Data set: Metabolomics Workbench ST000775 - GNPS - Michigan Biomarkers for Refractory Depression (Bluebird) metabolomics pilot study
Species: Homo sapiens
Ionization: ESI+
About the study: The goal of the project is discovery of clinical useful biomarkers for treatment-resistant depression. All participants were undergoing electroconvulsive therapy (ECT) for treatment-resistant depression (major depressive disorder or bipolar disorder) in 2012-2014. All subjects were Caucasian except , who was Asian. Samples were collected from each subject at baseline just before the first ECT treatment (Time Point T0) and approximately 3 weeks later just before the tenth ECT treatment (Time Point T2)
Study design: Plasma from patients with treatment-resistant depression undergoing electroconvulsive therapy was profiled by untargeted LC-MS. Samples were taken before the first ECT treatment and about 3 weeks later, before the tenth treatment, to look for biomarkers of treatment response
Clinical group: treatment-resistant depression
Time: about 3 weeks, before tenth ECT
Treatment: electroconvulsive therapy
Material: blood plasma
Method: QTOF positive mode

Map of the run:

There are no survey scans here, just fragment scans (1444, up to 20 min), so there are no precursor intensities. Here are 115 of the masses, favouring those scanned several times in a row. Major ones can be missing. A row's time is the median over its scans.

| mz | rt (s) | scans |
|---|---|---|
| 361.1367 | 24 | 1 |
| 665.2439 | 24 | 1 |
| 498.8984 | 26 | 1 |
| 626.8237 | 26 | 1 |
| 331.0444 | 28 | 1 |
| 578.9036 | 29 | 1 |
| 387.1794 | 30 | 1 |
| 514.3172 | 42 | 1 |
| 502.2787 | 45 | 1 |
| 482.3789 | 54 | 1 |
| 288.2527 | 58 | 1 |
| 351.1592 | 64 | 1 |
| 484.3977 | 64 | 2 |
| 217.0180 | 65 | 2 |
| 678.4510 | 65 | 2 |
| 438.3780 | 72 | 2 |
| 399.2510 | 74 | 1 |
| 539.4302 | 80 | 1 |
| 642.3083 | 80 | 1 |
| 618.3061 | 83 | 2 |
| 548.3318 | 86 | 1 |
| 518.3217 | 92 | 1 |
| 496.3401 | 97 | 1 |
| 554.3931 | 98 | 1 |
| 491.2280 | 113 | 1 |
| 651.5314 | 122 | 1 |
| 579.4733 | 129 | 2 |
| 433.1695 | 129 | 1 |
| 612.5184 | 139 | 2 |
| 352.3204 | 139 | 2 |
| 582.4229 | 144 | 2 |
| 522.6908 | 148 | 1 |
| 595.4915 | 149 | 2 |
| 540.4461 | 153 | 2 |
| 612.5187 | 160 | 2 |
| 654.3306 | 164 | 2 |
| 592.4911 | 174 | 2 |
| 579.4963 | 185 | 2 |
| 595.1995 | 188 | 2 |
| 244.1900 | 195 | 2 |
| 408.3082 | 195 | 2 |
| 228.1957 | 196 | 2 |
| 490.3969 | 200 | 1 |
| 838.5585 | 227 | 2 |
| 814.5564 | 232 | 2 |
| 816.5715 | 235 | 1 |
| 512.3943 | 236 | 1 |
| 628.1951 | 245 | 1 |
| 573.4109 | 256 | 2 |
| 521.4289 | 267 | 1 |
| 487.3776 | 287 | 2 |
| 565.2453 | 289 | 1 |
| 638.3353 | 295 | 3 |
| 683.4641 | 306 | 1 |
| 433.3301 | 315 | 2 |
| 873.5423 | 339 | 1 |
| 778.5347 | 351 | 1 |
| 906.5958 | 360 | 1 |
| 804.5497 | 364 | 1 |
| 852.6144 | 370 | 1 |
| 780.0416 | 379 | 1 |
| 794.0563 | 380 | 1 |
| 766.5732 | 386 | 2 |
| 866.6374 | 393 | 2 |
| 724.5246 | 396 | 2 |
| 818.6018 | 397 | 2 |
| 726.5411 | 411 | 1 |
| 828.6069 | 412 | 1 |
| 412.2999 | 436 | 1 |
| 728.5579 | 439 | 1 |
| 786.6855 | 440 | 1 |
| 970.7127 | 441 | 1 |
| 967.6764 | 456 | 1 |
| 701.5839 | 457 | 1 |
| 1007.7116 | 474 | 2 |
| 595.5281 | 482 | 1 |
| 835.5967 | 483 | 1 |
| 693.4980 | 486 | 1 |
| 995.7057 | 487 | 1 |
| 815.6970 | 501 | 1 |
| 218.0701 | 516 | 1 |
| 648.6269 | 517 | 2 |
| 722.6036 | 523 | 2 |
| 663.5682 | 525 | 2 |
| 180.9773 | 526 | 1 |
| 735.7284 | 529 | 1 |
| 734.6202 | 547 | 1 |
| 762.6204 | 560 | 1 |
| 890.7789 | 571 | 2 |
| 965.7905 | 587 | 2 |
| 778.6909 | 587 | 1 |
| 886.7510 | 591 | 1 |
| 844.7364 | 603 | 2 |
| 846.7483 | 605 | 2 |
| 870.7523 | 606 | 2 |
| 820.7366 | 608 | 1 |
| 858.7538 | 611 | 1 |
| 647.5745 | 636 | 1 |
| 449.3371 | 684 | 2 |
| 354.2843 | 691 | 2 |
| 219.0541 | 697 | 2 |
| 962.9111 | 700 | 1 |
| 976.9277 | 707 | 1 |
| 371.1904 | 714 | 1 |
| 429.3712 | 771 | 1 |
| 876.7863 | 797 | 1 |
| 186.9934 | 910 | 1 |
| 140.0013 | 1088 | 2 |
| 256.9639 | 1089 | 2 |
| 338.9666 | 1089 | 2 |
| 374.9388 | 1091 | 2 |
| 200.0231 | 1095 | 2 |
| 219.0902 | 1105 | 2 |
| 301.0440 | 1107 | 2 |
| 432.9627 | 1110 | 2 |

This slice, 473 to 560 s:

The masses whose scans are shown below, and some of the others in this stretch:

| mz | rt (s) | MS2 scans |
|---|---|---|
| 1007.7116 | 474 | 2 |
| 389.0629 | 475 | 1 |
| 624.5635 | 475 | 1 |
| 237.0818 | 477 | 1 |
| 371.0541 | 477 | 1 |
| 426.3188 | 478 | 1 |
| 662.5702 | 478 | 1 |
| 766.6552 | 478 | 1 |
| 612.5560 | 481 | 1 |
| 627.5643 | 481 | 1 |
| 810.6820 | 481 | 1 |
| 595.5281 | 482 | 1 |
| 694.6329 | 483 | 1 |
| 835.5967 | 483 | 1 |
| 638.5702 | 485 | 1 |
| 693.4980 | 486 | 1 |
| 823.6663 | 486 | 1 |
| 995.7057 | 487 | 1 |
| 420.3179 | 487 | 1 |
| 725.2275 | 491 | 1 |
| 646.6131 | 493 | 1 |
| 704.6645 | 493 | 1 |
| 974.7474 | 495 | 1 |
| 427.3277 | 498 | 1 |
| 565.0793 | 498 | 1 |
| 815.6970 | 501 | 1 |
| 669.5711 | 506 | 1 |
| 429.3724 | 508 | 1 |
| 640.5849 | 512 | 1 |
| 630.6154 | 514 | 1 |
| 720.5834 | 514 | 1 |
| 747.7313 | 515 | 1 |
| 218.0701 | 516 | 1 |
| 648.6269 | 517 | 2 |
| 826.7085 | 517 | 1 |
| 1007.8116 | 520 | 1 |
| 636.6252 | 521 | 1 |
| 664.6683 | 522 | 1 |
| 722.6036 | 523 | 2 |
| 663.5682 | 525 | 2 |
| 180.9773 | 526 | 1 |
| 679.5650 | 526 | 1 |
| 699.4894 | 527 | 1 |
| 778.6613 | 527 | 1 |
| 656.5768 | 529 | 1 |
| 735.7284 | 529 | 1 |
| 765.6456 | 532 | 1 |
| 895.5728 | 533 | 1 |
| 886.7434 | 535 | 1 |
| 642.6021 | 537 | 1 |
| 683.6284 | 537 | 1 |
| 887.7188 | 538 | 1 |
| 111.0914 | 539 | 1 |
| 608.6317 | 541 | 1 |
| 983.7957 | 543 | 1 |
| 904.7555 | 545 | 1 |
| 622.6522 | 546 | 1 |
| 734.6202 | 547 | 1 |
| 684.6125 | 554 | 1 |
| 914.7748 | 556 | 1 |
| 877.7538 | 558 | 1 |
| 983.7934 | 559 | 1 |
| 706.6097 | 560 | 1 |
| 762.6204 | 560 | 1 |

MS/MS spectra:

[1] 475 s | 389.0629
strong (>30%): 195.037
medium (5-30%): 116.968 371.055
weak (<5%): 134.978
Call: Possibly a dimer of the ion at 195.037. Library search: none. No formula scored well. Neutral losses: H2O to 371.055.

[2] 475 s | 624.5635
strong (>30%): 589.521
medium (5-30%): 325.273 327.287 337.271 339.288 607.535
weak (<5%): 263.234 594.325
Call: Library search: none. Formula candidates: C37H74N3O4+, score 0.36.

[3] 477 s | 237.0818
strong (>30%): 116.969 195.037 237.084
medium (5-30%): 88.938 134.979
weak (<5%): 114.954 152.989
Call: Likely inorganic or metal-containing ion. (p = 0.93)

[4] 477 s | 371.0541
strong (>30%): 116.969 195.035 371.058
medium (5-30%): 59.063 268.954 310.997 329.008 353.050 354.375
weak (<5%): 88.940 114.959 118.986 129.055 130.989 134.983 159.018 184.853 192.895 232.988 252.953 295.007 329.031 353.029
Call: Likely metal adduct ion. (p = 0.78)

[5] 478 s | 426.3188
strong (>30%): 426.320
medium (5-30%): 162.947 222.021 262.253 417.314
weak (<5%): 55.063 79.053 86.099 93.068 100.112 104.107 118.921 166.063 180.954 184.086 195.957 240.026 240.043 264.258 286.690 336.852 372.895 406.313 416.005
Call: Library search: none. No formula scored well. Small ions: 104.107 C5H14NO+, 100.112 C6H14N+.

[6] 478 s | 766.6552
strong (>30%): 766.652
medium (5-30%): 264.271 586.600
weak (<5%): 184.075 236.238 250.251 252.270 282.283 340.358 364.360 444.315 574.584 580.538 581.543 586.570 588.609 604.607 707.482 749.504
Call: Ion formula probably C46H88NO7+. This ion alone may not settle the call. (p = 0.80)

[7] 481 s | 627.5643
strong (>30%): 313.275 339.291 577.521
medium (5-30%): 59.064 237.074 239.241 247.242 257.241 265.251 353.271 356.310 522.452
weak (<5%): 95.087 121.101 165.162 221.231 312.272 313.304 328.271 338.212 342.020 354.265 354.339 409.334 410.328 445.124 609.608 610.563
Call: Ion formula C37H75N2O5+; adduct and structure open. This ion alone may not settle the call.

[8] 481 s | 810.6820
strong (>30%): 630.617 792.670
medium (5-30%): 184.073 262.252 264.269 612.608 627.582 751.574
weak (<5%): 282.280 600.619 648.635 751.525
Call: A weak lead: HexCer 42:2;O2, C48H91NO8, [M+H]+. (p = 0.55)

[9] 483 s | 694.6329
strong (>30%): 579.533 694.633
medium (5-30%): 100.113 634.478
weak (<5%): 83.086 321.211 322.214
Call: Ion formula probably C43H84NO5+. (p = 0.70)

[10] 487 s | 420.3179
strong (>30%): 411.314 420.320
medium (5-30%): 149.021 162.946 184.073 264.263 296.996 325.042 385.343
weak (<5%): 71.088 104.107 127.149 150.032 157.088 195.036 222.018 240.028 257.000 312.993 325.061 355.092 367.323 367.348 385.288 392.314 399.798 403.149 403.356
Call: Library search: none. No formula scored well. Small ions: 127.149 C9H19+, 104.107 C5H14NO+.

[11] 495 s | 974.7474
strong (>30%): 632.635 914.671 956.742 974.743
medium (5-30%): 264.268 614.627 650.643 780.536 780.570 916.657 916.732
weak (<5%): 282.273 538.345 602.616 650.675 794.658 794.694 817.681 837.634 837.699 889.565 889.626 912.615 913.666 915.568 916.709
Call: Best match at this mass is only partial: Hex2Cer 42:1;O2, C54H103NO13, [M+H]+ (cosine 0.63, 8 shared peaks). No formula scored well. Neutral losses: H2O to 956.742.

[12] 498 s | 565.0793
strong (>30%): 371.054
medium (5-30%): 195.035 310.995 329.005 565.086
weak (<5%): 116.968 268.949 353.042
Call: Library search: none. Formula candidates: C27H22N2O8PS+, score 0.09.

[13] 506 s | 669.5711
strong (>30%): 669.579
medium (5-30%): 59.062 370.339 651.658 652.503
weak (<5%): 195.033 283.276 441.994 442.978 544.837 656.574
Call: Ion formula probably C39H77N2O6+. This ion alone may not settle the call.

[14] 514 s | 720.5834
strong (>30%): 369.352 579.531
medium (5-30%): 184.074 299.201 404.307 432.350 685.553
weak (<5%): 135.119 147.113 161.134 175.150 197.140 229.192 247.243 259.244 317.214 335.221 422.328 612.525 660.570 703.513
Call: Ion formula probably C45H79NNaO4+. This ion alone may not settle the call. (p = 0.74)

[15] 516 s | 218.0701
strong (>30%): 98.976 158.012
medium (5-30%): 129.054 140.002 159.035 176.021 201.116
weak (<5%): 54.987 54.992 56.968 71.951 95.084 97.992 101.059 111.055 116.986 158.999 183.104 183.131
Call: Probably not a sample metabolite as such: calcium adduct ion, CaC7H16NO4+. (p = 0.62)

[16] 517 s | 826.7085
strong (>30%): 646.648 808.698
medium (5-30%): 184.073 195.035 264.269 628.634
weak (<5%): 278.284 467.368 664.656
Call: Ion formula probably C49H96NO8+. This scan alone may not settle the call.

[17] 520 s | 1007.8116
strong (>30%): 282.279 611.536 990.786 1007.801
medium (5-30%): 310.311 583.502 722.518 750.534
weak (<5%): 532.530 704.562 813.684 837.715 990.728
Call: Ion formula probably C59H112N2O8P+. (p = 0.65).
Structure candidates for C59H108NO8P [M+NH4]+, most likely first:
27% CCCCCC=CCC=CCC=CCC=CCCCC(=O)OC(COC=CCCCCCCCCCCCCCCCC)COP(=O)(O)OCCNC(=O)CCCCCCCCCCCCCCC
7% CCC=CCC=CCC=CCC=CCC=CCCCCCCCCCCCCCCCCCCCCCC(=O)OCC(O)COP(=O)(O)OCCNC(=O)CCCCCCCCCCCCCCC
66% other

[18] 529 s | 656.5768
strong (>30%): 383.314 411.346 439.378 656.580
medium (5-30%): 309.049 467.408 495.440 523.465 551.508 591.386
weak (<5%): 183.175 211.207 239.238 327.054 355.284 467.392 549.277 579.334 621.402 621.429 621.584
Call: Ion formula C39H78NO6+; adduct and structure open. (p = 1.00)

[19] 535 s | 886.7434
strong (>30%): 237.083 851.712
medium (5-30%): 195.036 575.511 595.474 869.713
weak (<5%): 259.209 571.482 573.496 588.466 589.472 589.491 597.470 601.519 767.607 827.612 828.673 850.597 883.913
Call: Ion formula probably C55H100NO7+.

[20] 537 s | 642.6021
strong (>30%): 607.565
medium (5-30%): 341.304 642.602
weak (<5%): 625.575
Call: Ion formula probably C39H80NO5+.

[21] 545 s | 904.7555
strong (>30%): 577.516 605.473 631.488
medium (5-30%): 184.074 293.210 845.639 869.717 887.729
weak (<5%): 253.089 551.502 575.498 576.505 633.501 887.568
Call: Ion formula C55H102NO8+; adduct and structure open.

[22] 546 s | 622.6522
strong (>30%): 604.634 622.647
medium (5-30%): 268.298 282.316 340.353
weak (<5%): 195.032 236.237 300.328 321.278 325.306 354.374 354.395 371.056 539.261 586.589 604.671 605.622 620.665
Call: Ion formula probably C41H84NO2+. This scan alone may not settle the call.

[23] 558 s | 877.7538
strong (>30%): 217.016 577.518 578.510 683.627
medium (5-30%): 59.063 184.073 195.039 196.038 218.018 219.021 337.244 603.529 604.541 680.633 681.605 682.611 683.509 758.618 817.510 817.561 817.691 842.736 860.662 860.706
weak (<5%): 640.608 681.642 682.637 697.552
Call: Ion formula probably C53H101N2O7+. This ion alone may not settle the call. (p = 0.55)

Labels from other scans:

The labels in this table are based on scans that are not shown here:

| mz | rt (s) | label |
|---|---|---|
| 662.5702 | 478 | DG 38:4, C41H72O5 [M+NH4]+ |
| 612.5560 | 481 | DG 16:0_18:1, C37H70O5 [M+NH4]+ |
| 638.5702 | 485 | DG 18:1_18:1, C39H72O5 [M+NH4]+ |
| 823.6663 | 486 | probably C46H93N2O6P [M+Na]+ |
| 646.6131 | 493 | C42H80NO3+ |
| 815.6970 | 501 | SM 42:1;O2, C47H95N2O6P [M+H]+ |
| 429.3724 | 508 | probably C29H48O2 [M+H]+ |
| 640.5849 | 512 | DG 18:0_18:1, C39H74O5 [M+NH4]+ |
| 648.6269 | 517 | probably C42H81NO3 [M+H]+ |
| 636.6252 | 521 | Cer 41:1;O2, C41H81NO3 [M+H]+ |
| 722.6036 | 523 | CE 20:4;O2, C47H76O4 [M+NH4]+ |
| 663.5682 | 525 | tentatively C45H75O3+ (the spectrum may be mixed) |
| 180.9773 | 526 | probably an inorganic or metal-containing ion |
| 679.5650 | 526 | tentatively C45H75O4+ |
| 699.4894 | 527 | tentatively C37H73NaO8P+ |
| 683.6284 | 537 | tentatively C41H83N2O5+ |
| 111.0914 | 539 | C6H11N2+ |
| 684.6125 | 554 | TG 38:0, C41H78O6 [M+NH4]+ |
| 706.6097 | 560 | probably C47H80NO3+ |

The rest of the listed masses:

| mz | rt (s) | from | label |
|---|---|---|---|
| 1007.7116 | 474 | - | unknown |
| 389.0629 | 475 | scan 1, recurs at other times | unknown (perhaps background, or a peak's tail) |
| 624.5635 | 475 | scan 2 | unknown |
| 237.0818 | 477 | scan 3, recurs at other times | probably an inorganic or metal-containing ion (perhaps background, or a peak's tail) |
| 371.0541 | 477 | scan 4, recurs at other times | probably a metal adduct ion (perhaps background, or a peak's tail) |
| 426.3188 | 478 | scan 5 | unknown |
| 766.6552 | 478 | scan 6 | tentatively C46H88NO7+ |
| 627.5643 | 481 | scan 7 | probably C37H75N2O5+ |
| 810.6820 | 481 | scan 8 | tentatively HexCer 42:2;O2, C48H91NO8 [M+H]+ |
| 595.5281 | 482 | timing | probably [M+H]+ of the molecule that gives 612.5560 (DG 16:0_18:1) |
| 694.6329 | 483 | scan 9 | tentatively C43H84NO5+ |
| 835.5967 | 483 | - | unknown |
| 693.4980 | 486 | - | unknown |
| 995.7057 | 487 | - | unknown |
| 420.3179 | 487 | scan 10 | unknown |
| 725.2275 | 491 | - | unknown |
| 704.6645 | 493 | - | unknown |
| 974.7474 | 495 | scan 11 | unknown |
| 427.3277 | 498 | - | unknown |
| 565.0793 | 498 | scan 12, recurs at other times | unknown (perhaps background, or a peak's tail) |
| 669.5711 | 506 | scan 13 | tentatively C39H77N2O6+ |
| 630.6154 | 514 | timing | probably [M+H-H2O]+ of the molecule that gives 648.6269 (C42H81NO3) |
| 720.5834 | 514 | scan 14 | tentatively C45H79NNaO4+ |
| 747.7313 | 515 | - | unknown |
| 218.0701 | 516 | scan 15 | probably a calcium adduct ion |
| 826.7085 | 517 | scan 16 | tentatively C49H96NO8+ |
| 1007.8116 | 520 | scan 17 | tentatively C59H112N2O8P+ |
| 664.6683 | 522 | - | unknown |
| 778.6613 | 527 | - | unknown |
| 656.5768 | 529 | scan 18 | C39H78NO6+ |
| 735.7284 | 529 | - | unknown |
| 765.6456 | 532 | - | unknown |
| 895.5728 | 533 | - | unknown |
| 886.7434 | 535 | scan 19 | tentatively C55H100NO7+ |
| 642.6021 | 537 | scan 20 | tentatively C39H80NO5+ |
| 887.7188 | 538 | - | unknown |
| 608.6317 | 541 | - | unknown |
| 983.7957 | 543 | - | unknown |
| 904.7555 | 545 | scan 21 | probably C55H102NO8+ |
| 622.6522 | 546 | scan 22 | tentatively C41H84NO2+ |
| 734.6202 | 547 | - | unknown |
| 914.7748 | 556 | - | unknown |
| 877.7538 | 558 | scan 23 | tentatively C53H101N2O7+ |
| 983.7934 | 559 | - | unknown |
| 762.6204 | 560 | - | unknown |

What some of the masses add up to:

- At 481 s, 2 masses probably come from one molecule, DG 16:0_18:1 (C37H70O5): 612.5560 [M+NH4]+ and 595.5281 [M+H]+.
- At 517 s, 2 masses probably come from one molecule, C42H81NO3: 648.6269 [M+H]+ and 630.6154 [M+H-H2O]+.